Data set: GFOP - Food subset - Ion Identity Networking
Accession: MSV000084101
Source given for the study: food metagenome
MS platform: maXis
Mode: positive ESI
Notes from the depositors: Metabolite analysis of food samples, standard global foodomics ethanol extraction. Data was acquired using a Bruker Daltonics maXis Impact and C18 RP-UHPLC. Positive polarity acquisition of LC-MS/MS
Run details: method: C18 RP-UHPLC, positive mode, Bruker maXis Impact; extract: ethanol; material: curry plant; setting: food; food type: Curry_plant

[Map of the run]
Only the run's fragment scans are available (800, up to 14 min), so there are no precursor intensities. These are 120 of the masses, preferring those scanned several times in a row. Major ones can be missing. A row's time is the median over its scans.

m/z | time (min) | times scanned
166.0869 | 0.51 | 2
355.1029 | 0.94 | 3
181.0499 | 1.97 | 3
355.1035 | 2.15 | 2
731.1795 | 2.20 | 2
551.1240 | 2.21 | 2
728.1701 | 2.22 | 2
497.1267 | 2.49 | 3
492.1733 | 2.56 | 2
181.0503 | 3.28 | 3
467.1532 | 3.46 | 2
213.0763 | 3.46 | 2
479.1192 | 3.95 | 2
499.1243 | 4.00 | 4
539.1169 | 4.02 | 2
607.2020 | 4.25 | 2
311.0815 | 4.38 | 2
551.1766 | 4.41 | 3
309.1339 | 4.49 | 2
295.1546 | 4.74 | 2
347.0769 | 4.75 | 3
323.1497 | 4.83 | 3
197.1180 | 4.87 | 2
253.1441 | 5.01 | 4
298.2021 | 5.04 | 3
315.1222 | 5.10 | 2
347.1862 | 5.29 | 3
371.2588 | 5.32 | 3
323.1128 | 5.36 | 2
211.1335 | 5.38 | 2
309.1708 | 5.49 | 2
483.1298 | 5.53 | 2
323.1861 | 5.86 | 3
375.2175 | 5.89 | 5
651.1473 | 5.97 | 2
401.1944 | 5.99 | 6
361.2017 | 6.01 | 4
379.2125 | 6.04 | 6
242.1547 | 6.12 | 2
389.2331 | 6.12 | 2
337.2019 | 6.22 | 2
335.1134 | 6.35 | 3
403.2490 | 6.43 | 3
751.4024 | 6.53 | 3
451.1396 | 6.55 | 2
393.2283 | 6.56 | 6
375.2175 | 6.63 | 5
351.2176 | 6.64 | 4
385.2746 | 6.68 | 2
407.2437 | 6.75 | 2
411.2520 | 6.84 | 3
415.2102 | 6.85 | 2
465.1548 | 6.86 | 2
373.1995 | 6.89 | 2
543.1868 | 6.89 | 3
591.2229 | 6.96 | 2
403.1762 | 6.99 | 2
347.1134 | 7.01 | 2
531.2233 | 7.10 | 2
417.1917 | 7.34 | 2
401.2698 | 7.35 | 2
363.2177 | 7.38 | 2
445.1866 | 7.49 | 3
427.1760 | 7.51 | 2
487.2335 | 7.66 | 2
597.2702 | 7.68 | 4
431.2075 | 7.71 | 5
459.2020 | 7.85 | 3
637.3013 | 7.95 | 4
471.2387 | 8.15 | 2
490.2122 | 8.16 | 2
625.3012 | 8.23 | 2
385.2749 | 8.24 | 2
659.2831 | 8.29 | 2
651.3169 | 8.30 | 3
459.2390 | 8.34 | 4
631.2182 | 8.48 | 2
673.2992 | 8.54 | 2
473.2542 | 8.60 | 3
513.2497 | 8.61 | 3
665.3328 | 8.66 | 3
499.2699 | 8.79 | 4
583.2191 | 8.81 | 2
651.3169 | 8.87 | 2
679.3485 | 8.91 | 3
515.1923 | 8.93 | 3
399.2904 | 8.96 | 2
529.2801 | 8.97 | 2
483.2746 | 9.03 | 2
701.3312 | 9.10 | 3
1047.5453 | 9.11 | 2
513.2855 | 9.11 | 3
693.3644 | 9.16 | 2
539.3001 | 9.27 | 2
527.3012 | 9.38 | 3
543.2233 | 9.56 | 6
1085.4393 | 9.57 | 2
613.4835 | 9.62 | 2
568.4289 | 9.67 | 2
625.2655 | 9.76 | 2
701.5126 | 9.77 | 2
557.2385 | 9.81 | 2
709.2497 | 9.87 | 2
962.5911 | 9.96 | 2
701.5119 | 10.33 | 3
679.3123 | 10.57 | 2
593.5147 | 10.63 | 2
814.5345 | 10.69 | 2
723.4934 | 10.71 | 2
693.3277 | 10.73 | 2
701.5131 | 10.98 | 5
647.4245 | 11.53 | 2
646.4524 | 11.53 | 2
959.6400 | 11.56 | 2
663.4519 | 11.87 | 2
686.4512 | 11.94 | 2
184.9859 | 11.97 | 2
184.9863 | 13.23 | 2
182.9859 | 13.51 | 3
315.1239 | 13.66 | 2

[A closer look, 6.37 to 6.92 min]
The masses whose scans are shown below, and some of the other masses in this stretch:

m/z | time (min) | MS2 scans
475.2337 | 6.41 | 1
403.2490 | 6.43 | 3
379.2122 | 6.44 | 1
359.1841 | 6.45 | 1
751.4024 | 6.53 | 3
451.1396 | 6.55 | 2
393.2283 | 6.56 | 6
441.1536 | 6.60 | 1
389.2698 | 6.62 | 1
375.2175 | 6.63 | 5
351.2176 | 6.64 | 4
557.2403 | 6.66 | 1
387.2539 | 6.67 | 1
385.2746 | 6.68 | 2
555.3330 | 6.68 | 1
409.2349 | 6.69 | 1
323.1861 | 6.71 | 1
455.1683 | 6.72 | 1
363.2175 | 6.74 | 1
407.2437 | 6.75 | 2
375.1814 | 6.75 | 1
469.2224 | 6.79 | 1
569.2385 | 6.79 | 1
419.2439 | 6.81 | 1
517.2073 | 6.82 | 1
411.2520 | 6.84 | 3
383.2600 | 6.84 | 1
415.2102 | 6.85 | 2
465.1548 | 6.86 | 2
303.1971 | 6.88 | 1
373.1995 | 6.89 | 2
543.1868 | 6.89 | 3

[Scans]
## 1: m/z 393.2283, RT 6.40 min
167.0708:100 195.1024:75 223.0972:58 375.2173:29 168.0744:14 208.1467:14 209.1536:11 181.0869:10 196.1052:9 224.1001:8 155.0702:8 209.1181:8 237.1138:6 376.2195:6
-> Ion formula C22H33O6+; adduct and structure open.
Peak formulas, by exact mass: 181.0869 = C10H13O3+; 195.1024 = C11H15O3+ (loss of C11H18O3); 208.1467 = C13H20O2+•; 209.1181 = C12H17O3+ (loss of C10H16O3); 209.1536 = C13H21O2+ (loss of C9H12O4); 223.0972 = C12H15O4+ (loss of C10H18O2); 237.1138 = C13H17O4+ (loss of C9H16O2); 375.2173 = C22H31O5+ (loss of H2O)

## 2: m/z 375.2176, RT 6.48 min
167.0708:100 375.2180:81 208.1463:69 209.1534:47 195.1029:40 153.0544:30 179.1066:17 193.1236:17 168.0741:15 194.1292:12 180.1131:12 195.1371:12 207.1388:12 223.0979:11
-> Likely formula C22H30O5 ([M+H]+, ion C22H31O5+).
Peak formulas, by exact mass: 153.0544 = C8H9O3+; 179.1066 = C11H15O2+ (loss of C11H16O3); 193.1236 = C12H17O2+ (loss of C10H14O3); 195.1029 = C11H15O3+ (loss of C11H16O2); 207.1388 = C13H19O2+ (loss of C9H12O3); 208.1463 = C13H20O2+•; 209.1534 = C13H21O2+ (loss of C9H10O3); 223.0979 = C12H15O4+ (loss of C10H16O); 375.2180 = precursor

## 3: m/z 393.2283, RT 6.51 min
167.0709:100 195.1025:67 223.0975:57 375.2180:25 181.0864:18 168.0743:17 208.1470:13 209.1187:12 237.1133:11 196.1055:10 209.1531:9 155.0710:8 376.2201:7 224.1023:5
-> Likely formula C22H32O6 ([M+H]+, ion C22H33O6+).
Peak formulas, by exact mass: 181.0864 = C10H13O3+; 195.1025 = C11H15O3+ (loss of C11H18O3); 208.1470 = C13H20O2+•; 209.1187 = C12H17O3+ (loss of C10H16O3); 209.1531 = C13H21O2+ (loss of C9H12O4); 223.0975 = C12H15O4+ (loss of C10H18O2); 237.1133 = C13H17O4+ (loss of C9H16O2); 375.2180 = C22H31O5+ (loss of H2O)

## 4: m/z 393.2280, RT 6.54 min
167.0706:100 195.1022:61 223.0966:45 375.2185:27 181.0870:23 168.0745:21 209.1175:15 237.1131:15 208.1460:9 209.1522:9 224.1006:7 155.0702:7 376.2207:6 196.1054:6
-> Likely formula C22H32O6 ([M+H]+, ion C22H33O6+).
Peak formulas, by exact mass: 181.0870 = C10H13O3+; 195.1022 = C11H15O3+ (loss of C11H18O3); 209.1175 = C12H17O3+ (loss of C10H16O3); 223.0966 = C12H15O4+ (loss of C10H18O2); 237.1131 = C13H17O4+ (loss of C9H16O2); 375.2185 = C22H31O5+ (loss of H2O)

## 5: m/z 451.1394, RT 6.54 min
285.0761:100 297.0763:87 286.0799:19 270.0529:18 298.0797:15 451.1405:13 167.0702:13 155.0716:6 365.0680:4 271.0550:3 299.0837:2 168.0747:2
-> Ion formula probably C25H23O8+.
Peak formulas, by exact mass: 270.0529 = C15H10O5+•; 285.0761 = C16H13O5+ (loss of C9H10O3); 297.0763 = C17H13O5+ (loss of C8H10O3); 451.1405 = precursor

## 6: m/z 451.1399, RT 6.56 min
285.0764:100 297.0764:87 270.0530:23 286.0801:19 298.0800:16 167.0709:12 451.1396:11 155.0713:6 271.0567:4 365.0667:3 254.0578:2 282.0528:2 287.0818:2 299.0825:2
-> Ion formula probably C25H23O8+.
Peak formulas, by exact mass: 270.0530 = C15H10O5+•; 285.0764 = C16H13O5+ (loss of C9H10O3); 297.0764 = C17H13O5+ (loss of C8H10O3); 451.1396 = precursor

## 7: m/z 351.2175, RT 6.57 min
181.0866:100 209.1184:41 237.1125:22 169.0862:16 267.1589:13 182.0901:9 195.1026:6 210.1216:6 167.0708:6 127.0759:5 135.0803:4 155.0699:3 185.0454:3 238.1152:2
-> Likely formula C20H30O5 ([M+H]+, ion C20H31O5+).
Peak formulas, by exact mass: 127.0759 = C7H11O2+; 169.0862 = C9H13O3+ (loss of C11H18O2); 181.0866 = C10H13O3+ (loss of C10H18O2); 195.1026 = C11H15O3+ (loss of C9H16O2); 209.1184 = C12H17O3+ (loss of C8H14O2); 237.1125 = C13H17O4+ (loss of C7H14O); 267.1589 = C15H23O4+ (loss of C5H8O)

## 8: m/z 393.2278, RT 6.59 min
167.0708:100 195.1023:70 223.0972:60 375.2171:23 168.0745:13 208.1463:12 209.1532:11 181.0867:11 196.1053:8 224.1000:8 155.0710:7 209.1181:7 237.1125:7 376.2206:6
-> Ion formula C22H33O6+; adduct and structure open.
Peak formulas, by exact mass: 181.0867 = C10H13O3+; 195.1023 = C11H15O3+ (loss of C11H18O3); 208.1463 = C13H20O2+•; 209.1181 = C12H17O3+ (loss of C10H16O3); 209.1532 = C13H21O2+ (loss of C9H12O4); 223.0972 = C12H15O4+ (loss of C10H18O2); 237.1125 = C13H17O4+ (loss of C9H16O2); 375.2171 = C22H31O5+ (loss of H2O)

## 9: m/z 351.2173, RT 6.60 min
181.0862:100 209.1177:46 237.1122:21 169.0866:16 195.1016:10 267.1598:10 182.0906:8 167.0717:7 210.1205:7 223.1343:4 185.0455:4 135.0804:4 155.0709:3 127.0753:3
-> Likely formula C20H30O5 ([M+H]+, ion C20H31O5+).
Peak formulas, by exact mass: 169.0866 = C9H13O3+ (loss of C11H18O2); 181.0862 = C10H13O3+ (loss of C10H18O2); 195.1016 = C11H15O3+ (loss of C9H16O2); 209.1177 = C12H17O3+ (loss of C8H14O2); 223.1343 = C13H19O3+ (loss of C7H12O2); 237.1122 = C13H17O4+ (loss of C7H14O); 267.1598 = C15H23O4+ (loss of C5H8O)

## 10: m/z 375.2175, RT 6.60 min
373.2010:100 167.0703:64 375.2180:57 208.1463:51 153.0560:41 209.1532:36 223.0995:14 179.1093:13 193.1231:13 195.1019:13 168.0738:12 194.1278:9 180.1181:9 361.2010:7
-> Appears at about the same time as scan 3, and together they fit one molecule, C22H32O6, as [M+H]+ there and [M+H-H2O]+ here. So this ion is probably C22H31O5+.

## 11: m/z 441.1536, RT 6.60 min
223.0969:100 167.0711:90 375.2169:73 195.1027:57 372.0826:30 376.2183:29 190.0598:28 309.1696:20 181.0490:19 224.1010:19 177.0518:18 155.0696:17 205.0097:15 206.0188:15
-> Ion formula probably C22H26NaO8+.
Peak formulas, by exact mass: 177.0518 = C8H10NaO3+; 181.0490 = C9H9O4+; 190.0598 = C9H11NaO3+•; 195.1027 = C11H15O3+; 206.0188 = C8H7NaO5+•; 223.0969 = C12H15O4+; 372.0826 = C17H17NaO8+•

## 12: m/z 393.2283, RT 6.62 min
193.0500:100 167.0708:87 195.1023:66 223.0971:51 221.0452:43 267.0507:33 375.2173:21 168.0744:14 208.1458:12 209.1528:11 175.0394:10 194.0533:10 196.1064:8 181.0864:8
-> Ion formula C22H33O6+; adduct and structure open.
Peak formulas, by exact mass: 175.0394 = C10H7O3+; 181.0864 = C10H13O3+; 193.0500 = C10H9O4+; 195.1023 = C11H15O3+ (loss of C11H18O3); 208.1458 = C13H20O2+•; 209.1528 = C13H21O2+ (loss of C9H12O4); 221.0452 = C11H9O5+ (loss of C11H24O); 223.0971 = C12H15O4+ (loss of C10H18O2); 375.2173 = C22H31O5+ (loss of H2O)

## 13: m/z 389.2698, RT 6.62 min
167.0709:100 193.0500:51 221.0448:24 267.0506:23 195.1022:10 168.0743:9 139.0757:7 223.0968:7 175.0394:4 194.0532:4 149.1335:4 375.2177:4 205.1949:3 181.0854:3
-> Ion formula probably C24H37O4+.
Peak formulas, by exact mass: 139.0757 = C8H11O2+; 149.1335 = C11H17+; 175.0394 = C10H7O3+; 193.0500 = C10H9O4+ (loss of C14H28); 195.1022 = C11H15O3+ (loss of C13H22O); 223.0968 = C12H15O4+ (loss of C12H22)

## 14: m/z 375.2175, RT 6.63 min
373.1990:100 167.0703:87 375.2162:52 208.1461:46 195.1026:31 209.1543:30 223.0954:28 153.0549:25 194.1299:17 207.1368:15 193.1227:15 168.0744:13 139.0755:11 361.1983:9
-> Elutes with scan 3, and the two masses fit one molecule, C22H32O6, as [M+H]+ there and [M+H-H2O]+ here. The ion is then C22H31O5+.
Peak formulas, by exact mass: 139.0755 = C8H11O2+; 153.0549 = C8H9O3+; 193.1227 = C12H17O2+ (loss of C10H14O3); 194.1299 = C12H18O2+•; 195.1026 = C11H15O3+ (loss of C11H16O2); 208.1461 = C13H20O2+•; 209.1543 = C13H21O2+ (loss of C9H10O3); 375.2162 = precursor

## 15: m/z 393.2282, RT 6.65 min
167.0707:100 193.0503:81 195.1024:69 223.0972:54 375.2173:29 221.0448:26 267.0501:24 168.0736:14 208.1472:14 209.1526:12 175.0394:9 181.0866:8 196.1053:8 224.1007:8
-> Likely formula C22H32O6 ([M+H]+, ion C22H33O6+).
Peak formulas, by exact mass: 175.0394 = C10H7O3+; 181.0866 = C10H13O3+; 193.0503 = C10H9O4+; 195.1024 = C11H15O3+ (loss of C11H18O3); 208.1472 = C13H20O2+•; 221.0448 = C11H9O5+ (loss of C11H24O); 223.0972 = C12H15O4+ (loss of C10H18O2); 375.2173 = C22H31O5+ (loss of H2O)

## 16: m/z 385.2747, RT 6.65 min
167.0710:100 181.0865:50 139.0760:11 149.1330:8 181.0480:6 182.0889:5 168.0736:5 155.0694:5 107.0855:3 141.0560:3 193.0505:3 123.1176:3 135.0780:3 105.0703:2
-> Ion formula probably C25H37O3+.
Peak formulas, by exact mass: 139.0760 = C8H11O2+; 149.1330 = C11H17+; 181.0865 = C10H13O3+

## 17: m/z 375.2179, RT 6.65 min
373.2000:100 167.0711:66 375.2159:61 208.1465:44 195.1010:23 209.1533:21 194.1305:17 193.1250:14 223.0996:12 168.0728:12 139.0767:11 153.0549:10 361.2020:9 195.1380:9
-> Comes out with scan 3, and the two masses fit one molecule, C22H32O6, as [M+H]+ there and [M+H-H2O]+ here. The ion is then C22H31O5+.
Peak formulas, by exact mass: 139.0767 = C8H11O2+; 153.0549 = C8H9O3+; 194.1305 = C12H18O2+•; 195.1010 = C11H15O3+ (loss of C11H16O2); 195.1380 = C12H19O2+ (loss of C10H12O3); 208.1465 = C13H20O2+•; 209.1533 = C13H21O2+ (loss of C9H10O3); 361.2020 = C21H29O5+ (loss of CH2); 375.2159 = precursor

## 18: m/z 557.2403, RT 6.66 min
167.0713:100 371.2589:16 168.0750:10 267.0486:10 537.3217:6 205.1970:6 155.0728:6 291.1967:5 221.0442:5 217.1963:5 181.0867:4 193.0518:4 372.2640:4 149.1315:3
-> Ion formula probably C30H37O10+.
Peak formulas, by exact mass: 181.0867 = C10H13O3+; 217.1963 = C16H25+; 221.0442 = C11H9O5+; 291.1967 = C18H27O3+

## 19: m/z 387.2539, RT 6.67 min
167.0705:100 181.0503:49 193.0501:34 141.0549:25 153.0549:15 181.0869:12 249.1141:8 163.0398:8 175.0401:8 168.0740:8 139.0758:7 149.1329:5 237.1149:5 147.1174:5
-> Ion formula probably C24H35O4+.
Peak formulas, by exact mass: 139.0758 = C8H11O2+; 141.0549 = C7H9O3+; 147.1174 = C11H15+; 149.1329 = C11H17+; 153.0549 = C8H9O3+; 163.0398 = C9H7O3+; 175.0401 = C10H7O3+; 181.0503 = C9H9O4+; 181.0869 = C10H13O3+; 193.0501 = C10H9O4+ (loss of C14H26); 249.1141 = C14H17O4+ (loss of C10H18)

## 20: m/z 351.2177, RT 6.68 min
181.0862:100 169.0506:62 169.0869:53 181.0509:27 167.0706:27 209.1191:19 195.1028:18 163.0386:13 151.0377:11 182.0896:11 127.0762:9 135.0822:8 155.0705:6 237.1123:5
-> Likely formula C20H30O5 ([M+H]+, ion C20H31O5+).
Peak formulas, by exact mass: 127.0762 = C7H11O2+; 163.0386 = C9H7O3+ (loss of C11H24O2); 169.0506 = C8H9O4+ (loss of C12H22O); 169.0869 = C9H13O3+ (loss of C11H18O2); 181.0509 = C9H9O4+ (loss of C11H22O); 181.0862 = C10H13O3+ (loss of C10H18O2); 195.1028 = C11H15O3+ (loss of C9H16O2); 237.1123 = C13H17O4+ (loss of C7H14O)

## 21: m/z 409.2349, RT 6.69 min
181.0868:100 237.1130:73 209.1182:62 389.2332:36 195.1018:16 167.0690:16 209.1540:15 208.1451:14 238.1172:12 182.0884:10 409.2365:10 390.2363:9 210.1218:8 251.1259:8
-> Likely formula C24H34O4 ([M+Na]+, ion C24H34NaO4+). Another ion of the same compound would help confirm this.
Peak formulas, by exact mass: 181.0868 = C10H13O3+; 195.1018 = C11H15O3+; 209.1182 = C12H17O3+; 209.1540 = C13H21O2+; 237.1130 = C13H17O4+ (loss of C11H17Na); 251.1259 = C12H20NaO4+ (loss of C12H14); 409.2365 = precursor

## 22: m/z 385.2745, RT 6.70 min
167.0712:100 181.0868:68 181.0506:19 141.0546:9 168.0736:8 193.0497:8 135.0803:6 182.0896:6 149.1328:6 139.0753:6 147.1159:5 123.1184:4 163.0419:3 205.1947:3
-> Ion formula probably C25H37O3+.
Peak formulas, by exact mass: 135.0803 = C9H11O+; 139.0753 = C8H11O2+; 141.0546 = C7H9O3+; 149.1328 = C11H17+; 181.0868 = C10H13O3+

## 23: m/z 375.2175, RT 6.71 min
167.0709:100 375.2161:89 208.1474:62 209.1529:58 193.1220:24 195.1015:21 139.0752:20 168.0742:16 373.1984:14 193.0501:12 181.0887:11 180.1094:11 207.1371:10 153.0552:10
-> Comes out with scan 3, and the two masses fit one molecule, C22H32O6, as [M+H]+ there and [M+H-H2O]+ here. The ion is then C22H31O5+.
Peak formulas, by exact mass: 139.0752 = C8H11O2+; 153.0552 = C8H9O3+; 193.0501 = C10H9O4+ (loss of C12H22O); 193.1220 = C12H17O2+ (loss of C10H14O3); 195.1015 = C11H15O3+ (loss of C11H16O2); 208.1474 = C13H20O2+•; 209.1529 = C13H21O2+ (loss of C9H10O3); 375.2161 = precursor

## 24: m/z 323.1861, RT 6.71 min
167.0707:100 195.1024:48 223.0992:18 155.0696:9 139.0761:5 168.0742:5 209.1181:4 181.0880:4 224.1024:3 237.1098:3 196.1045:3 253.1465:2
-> Likely formula C18H26O5 ([M+H]+, ion C18H27O5+).
Peak formulas, by exact mass: 139.0761 = C8H11O2+ (loss of C10H16O3); 195.1024 = C11H15O3+ (loss of C7H12O2)

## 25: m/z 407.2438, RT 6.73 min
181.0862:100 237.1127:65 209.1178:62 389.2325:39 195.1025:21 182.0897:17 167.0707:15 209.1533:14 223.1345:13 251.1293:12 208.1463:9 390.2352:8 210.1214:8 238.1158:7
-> Likely formula C23H34O6 ([M+H]+, ion C23H35O6+).
Peak formulas, by exact mass: 181.0862 = C10H13O3+; 195.1025 = C11H15O3+; 209.1178 = C12H17O3+ (loss of C11H18O3); 209.1533 = C13H21O2+ (loss of C10H14O4); 223.1345 = C13H19O3+ (loss of C10H16O3); 237.1127 = C13H17O4+ (loss of C10H18O2); 251.1293 = C14H19O4+ (loss of C9H16O2); 389.2325 = C23H33O5+ (loss of H2O)

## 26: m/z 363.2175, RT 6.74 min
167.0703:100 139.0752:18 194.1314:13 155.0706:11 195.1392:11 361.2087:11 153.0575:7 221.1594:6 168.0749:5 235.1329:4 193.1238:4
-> Ion formula probably C21H31O5+.
Peak formulas, by exact mass: 139.0752 = C8H11O2+; 194.1314 = C12H18O2+•; 195.1392 = C12H19O2+ (loss of C9H12O3); 235.1329 = C14H19O3+ (loss of C7H12O2)

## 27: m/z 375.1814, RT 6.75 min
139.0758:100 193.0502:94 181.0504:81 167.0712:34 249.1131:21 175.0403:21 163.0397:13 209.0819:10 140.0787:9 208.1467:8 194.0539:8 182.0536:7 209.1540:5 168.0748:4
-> Likely formula C21H26O6 ([M+H]+, ion C21H27O6+).
Peak formulas, by exact mass: 139.0758 = C8H11O2+; 163.0397 = C9H7O3+; 175.0403 = C10H7O3+; 181.0504 = C9H9O4+ (loss of C12H18O2); 193.0502 = C10H9O4+ (loss of C11H18O2); 209.0819 = C11H13O4+ (loss of C10H14O2); 209.1540 = C13H21O2+ (loss of C8H6O4); 249.1131 = C14H17O4+ (loss of C7H10O2)
Possible structures for C21H26O6 [M+H]+ (probability): CC(=O)c1c(O)c(CC=C(C)C)c(O)c(CC2=C(O)CC(C)CC2=O)c1O (in silico): 12%; something else: 88%

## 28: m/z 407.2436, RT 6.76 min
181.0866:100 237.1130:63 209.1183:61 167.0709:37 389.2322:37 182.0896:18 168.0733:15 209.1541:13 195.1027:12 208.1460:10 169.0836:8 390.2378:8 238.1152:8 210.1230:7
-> Likely formula C23H34O6 ([M+H]+, ion C23H35O6+).
Peak formulas, by exact mass: 181.0866 = C10H13O3+; 195.1027 = C11H15O3+; 209.1183 = C12H17O3+ (loss of C11H18O3); 209.1541 = C13H21O2+ (loss of C10H14O4); 237.1130 = C13H17O4+ (loss of C10H18O2); 389.2322 = C23H33O5+ (loss of H2O)

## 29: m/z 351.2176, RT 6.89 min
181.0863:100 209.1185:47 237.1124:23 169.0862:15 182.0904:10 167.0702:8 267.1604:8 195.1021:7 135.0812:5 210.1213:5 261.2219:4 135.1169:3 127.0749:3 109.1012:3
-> Likely formula C20H30O5 ([M+H]+, ion C20H31O5+).
Peak formulas, by exact mass: 135.0812 = C9H11O+; 169.0862 = C9H13O3+ (loss of C11H18O2); 181.0863 = C10H13O3+ (loss of C10H18O2); 195.1021 = C11H15O3+ (loss of C9H16O2); 209.1185 = C12H17O3+ (loss of C8H14O2); 237.1124 = C13H17O4+ (loss of C7H14O); 261.2219 = C18H29O+ (loss of C2H2O4); 267.1604 = C15H23O4+ (loss of C5H8O)

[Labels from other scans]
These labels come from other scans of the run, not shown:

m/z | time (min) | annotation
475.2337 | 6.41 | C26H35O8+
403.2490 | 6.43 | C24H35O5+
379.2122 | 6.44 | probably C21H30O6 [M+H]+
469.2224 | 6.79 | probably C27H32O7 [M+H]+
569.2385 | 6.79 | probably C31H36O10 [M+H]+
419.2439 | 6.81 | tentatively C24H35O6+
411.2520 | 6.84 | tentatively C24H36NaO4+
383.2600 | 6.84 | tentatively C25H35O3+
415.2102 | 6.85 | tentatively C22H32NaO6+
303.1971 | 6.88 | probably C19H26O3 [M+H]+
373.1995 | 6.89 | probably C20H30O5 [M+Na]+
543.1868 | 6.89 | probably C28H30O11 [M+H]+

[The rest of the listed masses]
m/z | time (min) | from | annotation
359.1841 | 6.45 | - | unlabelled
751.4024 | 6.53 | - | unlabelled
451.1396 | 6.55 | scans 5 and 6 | tentatively C25H23O8+
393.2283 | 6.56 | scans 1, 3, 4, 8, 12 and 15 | probably C22H32O6 [M+H]+
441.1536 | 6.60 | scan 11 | tentatively C22H26NaO8+
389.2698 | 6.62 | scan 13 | tentatively C24H37O4+
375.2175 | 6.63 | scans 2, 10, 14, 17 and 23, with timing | probably [M+H-H2O]+ of the molecule that gives 393.2283 (C22H32O6)
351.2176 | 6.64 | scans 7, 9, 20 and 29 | probably C20H30O5 [M+H]+
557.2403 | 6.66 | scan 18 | tentatively C30H37O10+
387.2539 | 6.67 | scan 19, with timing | probably [M+H]+ of the molecule that gives 409.2349 (C24H34O4)
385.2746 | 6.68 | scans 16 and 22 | tentatively C25H37O3+
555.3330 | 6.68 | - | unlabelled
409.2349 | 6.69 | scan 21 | probably C24H34O4 [M+Na]+
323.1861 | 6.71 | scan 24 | probably C18H26O5 [M+H]+
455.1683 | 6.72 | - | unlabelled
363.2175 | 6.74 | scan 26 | tentatively C21H31O5+
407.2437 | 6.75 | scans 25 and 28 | probably C23H34O6 [M+H]+
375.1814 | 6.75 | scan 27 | probably C21H26O6 [M+H]+
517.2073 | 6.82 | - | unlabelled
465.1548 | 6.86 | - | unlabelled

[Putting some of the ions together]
- At 6.56 min, 2 masses probably come from one molecule, C22H32O6: 393.2283 [M+H]+ and 375.2175 [M+H-H2O]+.
- At 6.69 min, 2 masses probably come from one molecule, C24H34O4: 409.2349 [M+Na]+ and 387.2539 [M+H]+.